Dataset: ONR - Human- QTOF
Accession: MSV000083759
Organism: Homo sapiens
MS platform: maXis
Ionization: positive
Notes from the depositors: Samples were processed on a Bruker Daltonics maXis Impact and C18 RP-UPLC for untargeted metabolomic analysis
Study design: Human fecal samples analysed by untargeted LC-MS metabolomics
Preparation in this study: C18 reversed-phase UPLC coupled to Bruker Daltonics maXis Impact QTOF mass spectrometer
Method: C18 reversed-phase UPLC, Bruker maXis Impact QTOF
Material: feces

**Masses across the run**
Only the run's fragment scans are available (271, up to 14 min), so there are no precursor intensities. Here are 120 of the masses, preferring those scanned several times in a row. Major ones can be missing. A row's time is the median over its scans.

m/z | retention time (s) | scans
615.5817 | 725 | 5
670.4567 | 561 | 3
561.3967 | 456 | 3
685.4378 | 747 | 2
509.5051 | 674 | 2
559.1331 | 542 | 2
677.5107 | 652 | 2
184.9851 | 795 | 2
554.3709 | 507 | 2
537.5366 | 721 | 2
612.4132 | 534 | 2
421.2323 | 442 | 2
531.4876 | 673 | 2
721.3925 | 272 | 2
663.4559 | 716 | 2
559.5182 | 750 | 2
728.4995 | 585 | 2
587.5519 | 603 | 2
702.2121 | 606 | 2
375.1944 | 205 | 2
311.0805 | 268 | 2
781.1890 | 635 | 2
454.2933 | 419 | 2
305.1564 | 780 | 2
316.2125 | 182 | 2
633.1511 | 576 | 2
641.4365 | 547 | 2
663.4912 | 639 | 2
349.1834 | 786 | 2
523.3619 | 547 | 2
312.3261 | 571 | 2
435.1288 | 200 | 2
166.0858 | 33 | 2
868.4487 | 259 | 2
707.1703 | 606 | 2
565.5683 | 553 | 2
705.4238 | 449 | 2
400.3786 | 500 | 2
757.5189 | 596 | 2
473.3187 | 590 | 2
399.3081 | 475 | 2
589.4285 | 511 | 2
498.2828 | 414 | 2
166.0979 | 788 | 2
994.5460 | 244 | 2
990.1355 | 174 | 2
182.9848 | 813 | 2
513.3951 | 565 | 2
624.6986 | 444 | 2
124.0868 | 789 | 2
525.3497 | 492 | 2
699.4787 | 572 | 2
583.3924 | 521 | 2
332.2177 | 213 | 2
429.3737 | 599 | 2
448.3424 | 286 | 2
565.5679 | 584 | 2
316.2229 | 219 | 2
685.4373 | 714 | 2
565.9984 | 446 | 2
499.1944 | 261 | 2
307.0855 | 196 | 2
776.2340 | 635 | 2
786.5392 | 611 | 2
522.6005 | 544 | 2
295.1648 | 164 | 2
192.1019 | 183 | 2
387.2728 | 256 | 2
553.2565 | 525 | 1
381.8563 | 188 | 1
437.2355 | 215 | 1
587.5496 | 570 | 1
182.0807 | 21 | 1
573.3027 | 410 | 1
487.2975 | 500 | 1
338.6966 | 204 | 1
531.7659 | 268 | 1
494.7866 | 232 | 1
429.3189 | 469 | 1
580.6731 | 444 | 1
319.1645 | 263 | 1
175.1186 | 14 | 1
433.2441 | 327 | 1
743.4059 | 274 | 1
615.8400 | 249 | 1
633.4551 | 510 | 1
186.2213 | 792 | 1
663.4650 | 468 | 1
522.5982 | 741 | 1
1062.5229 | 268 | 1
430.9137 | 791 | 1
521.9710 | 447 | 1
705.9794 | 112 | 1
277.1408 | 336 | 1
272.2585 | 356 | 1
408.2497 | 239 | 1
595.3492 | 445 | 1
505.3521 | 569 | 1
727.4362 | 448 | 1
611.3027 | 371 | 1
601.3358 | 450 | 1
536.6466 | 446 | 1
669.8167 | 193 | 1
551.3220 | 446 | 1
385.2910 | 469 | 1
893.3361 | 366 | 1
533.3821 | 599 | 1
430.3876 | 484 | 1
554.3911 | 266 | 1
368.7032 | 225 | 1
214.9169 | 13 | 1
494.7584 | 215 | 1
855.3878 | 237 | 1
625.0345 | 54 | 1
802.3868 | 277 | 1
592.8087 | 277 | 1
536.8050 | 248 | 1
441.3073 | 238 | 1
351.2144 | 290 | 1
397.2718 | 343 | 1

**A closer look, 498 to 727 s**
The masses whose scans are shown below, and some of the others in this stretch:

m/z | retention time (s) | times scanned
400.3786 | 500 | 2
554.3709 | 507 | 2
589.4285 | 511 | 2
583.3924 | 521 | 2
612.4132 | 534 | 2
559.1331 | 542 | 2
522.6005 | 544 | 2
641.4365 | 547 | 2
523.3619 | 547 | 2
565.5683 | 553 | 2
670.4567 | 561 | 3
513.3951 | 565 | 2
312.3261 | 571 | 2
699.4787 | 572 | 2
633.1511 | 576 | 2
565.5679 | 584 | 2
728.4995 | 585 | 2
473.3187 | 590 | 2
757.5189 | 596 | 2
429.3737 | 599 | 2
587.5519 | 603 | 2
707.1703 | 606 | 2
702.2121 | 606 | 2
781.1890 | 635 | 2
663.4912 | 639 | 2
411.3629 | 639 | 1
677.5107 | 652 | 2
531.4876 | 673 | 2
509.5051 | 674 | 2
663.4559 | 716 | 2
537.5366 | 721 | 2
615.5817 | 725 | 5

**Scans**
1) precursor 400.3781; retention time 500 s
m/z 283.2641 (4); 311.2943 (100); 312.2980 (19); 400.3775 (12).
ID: Tentative composition C24H50NO3+. (p = 0.86).
Chance of each structure for C24H50NO3 [M]+: 0.45 2-hydroxyethyl-dimethyl-(2-octadecanoyloxyethyl)azanium, CCCCCCCCCCCCCCCCCC(=O)OCC[N+](C)(C)CCO; 0.55 other
Peak assignments: 311.2943 C20H39O2+ (loss of C4H11NO); 400.3775 C24H50NO3+ precursor

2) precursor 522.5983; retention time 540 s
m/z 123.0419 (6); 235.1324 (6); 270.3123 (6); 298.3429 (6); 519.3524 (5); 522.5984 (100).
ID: Tentative composition C36H76N+.

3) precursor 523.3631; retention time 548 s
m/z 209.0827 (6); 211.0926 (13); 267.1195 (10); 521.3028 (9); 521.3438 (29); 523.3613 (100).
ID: Tentative composition C28H52NaO7+. This scan alone may not settle the call.

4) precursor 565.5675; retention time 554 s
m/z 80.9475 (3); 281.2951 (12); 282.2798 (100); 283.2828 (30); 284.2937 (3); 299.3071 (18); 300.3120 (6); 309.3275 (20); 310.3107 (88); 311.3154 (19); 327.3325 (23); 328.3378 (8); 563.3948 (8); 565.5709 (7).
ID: [M+H]+ of C36H72N2O2; probably N-[2-(hexadecanoylamino)ethyl]octadecanamide, CCCCCCCCCCCCCCCCCC(=O)NCCNC(=O)CCCCCCCCCCCCCCC or a near isomer. (p = 0.73).
Peak assignments: 281.2951 C18H37N2+; 282.2798 C18H36NO+; 299.3071 C18H39N2O+; 309.3275 C20H41N2+; 310.3107 C20H40NO+; 565.5709 C36H73N2O2+ precursor

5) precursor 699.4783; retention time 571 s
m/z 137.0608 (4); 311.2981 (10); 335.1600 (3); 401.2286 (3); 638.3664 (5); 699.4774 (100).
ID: Tentative composition C40H68NaO8+. This scan alone may not settle the call.

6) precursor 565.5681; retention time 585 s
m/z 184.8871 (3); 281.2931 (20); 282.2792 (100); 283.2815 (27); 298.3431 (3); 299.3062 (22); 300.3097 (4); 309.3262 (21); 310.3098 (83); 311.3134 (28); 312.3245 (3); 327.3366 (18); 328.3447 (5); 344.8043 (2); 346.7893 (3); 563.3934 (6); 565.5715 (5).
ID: [M+H]+ of C36H72N2O2; probably N-[2-(hexadecanoylamino)ethyl]octadecanamide, CCCCCCCCCCCCCCCCCC(=O)NCCNC(=O)CCCCCCCCCCCCCCC or a near isomer. (p = 0.73).
Peak assignments: 281.2931 C18H37N2+; 282.2792 C18H36NO+; 299.3062 C18H39N2O+; 309.3262 C20H41N2+; 310.3098 C20H40NO+; 327.3366 C20H43N2O+; 565.5715 C36H73N2O2+ precursor

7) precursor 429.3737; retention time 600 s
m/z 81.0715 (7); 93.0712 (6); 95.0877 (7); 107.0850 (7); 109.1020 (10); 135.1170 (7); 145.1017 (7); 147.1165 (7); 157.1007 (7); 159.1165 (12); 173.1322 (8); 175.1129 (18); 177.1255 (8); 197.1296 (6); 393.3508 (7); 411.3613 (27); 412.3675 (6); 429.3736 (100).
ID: Likely formula C29H48O2 ([M+H]+, ion C29H49O2+). (p = 0.87).
Chance of each structure for C29H48O2 [M+H]+: 0.15 CCC(CCC(C)C1CCC2C3C(=O)C=C4CC(O)CCC4(C)C3CCC12C)C(C)C; 0.06 6alpha-hydroxystigmast-4-en-3-one, CCC(CCC(C)C1CCC2C3CC(O)C4=CC(=O)CCC4(C)C3CCC12C)C(C)C; 0.04 CCC(CCC(C)C1CCC2C3C(C=O)=C4CC(O)CCC4(C)C3CCC12C)C(C)C; 0.75 other
Peak assignments: 107.0850 C8H11+; 109.1020 C8H13+; 135.1170 C10H15+; 145.1017 C11H13+; 147.1165 C11H15+; 157.1007 C12H13+; 159.1165 C12H15+; 173.1322 C13H17+; 175.1129 C12H15O+; 393.3508 C29H45+ (loss of 2 H2O); 411.3613 C29H47O+ (loss of H2O); 429.3736 C29H49O2+ precursor

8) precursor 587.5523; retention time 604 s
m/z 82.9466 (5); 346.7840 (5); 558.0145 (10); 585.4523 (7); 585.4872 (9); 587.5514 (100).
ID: Ion formula C36H72N2NaO2+; adduct and structure open. This ion alone may not settle the call.

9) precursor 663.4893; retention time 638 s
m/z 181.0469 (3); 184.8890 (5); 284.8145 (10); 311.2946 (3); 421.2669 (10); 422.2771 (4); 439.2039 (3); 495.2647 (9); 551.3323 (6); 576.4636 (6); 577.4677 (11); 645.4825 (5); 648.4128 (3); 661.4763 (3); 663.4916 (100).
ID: Likely formula C36H68N2O7 ([M+Na]+, ion C36H68N2NaO7+). This scan alone may not settle the call. (p = 0.75).
Chance of each structure for C36H68N2O7 [M+Na]+: 0.27 CC(C)CCCCCCCCCCCC(=O)OC(CCCCCCCCCCC(C)C)CC(=O)NCC(=O)NC(CO)C(=O)O; 0.04 NAGlySer 15:0/16:0, CCCCCCCCCCCCCCC(=O)OC(CCCCCCCC)CCCCCCC(=O)NCC(=O)NC(CO)C(=O)O; 0.04 Topostin D (D640), CCCCCCCCCCCCCC(CC(=O)NCC(=O)NC(CO)C(=O)O)OC(=O)CCCCCCCCCCCC(C)C; 0.65 other
Peak assignments: 311.2946 C20H39O2+; 421.2669 C21H38N2NaO5+; 645.4825 C36H66N2NaO6+ (loss of H2O); 663.4916 C36H68N2NaO7+ precursor

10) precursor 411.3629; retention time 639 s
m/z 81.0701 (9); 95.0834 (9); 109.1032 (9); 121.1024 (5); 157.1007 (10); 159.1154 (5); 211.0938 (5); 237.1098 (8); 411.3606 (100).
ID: Ion formula C29H47O+; adduct and structure open. This scan alone may not settle the call.

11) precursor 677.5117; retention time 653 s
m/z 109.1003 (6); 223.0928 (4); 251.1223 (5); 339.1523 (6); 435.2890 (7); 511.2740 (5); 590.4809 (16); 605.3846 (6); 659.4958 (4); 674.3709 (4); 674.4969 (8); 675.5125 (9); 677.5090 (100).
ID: Likely formula C37H70N2O7 ([M+Na]+, ion C37H70N2NaO7+). This scan alone may not settle the call. (p = 0.88).
Chance of each structure for C37H70N2O7 [M+Na]+: 0.39 CC(C)CCCCCCCCCCCC(=O)OC(CCCCCCCCCCCC(C)C)CC(=O)NCC(=O)NC(CO)C(=O)O; 0.06 NAGlySer 15:0/17:0, CCCCCCCCCCCCCCC(=O)OC(CCCCCCCC)CCCCCCCC(=O)NCC(=O)NC(CO)C(=O)O; 0.04 CCCC(C)CCCCCCCCCC(CC(=O)NCC(=O)NC(CO)C(=O)O)OC(=O)CCCCCCCCCCCC(C)C; 0.51 other
Peak assignments: 109.1003 C8H13+; 251.1223 C9H19N2O6+; 339.1523 C14H24N2NaO6+; 590.4809 C36H64NO5+; 659.4958 C37H68N2NaO6+ (loss of H2O); 677.5090 C37H70N2NaO7+ precursor

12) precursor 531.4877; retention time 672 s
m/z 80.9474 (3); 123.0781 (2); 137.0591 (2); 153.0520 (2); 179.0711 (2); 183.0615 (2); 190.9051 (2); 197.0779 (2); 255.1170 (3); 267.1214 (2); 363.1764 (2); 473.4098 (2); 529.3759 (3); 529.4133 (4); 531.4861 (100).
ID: Ion formula C32H64N2NaO2+; adduct and structure open. This ion alone may not settle the call.

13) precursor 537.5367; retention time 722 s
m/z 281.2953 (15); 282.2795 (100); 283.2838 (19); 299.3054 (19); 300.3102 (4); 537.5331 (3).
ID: [M+H]+ of C34H68N2O2; a weak lead is N-[2-(hexadecanoylamino)ethyl]hexadecanamide, CCCCCCCCCCCCCCCC(=O)NCCNC(=O)CCCCCCCCCCCCCCC or something close to it. (p = 0.68). Likely class: Fatty Acyls.
Peak assignments: 281.2953 C18H37N2+; 282.2795 C18H36NO+; 299.3054 C18H39N2O+; 537.5331 C34H69N2O2+ precursor

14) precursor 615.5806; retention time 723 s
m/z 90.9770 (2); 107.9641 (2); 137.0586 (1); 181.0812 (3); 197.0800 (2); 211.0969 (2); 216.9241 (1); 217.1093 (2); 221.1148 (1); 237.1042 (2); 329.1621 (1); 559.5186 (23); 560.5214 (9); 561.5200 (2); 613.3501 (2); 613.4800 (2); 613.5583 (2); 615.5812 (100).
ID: Reads as inorganic or metal-containing ion. This scan alone may not settle the call. (p = 0.78)

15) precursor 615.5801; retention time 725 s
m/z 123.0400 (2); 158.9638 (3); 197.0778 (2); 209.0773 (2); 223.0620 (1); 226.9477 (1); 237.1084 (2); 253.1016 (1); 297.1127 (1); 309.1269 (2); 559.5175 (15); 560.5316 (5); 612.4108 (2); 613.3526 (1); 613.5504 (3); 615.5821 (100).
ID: Reads as inorganic or metal-containing ion. This scan alone may not settle the call. (p = 0.76)

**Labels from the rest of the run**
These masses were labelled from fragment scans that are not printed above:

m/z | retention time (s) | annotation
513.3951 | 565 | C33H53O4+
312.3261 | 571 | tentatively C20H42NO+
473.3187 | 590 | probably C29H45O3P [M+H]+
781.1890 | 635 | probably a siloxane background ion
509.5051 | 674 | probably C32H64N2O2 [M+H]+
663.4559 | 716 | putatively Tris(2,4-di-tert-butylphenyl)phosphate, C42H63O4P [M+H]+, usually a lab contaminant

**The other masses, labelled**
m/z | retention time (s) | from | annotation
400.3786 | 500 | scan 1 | tentatively C24H50NO3+
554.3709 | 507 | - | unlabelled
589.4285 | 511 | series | likely a PEG-type polymer or detergent, one of a series with steps of C2H4O
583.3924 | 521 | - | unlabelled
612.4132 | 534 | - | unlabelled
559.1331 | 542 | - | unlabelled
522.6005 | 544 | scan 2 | tentatively C36H76N+
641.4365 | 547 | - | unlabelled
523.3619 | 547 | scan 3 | tentatively C28H52NaO7+
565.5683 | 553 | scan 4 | likely N-[2-(hexadecanoylamino)ethyl]octadecanamide or an isomer, C36H72N2O2 [M+H]+, usually a lab contaminant
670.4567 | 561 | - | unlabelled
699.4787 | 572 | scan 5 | tentatively C40H68NaO8+
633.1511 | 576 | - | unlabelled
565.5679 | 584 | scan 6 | likely N-[2-(hexadecanoylamino)ethyl]octadecanamide or an isomer, C36H72N2O2 [M+H]+, usually a lab contaminant
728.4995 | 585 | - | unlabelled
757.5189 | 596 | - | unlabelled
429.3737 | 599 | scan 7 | probably C29H48O2 [M+H]+
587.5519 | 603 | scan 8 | probably C36H72N2NaO2+
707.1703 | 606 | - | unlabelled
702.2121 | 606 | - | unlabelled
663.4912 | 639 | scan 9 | probably C36H68N2O7 [M+Na]+
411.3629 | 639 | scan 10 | probably C29H47O+
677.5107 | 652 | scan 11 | probably C37H70N2O7 [M+Na]+
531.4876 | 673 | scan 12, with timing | probably [M+Na]+ of the molecule that gives 509.5051 (C32H64N2O2)
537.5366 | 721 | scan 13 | tentatively N-[2-(hexadecanoylamino)ethyl]hexadecanamide or an isomer, C34H68N2O2 [M+H]+, usually a lab contaminant
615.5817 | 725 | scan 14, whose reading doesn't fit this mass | unlabelled

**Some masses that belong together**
- At 674 s, 2 masses probably come from one molecule, C32H64N2O2: 509.5051 [M+H]+ and 531.4876 [M+Na]+.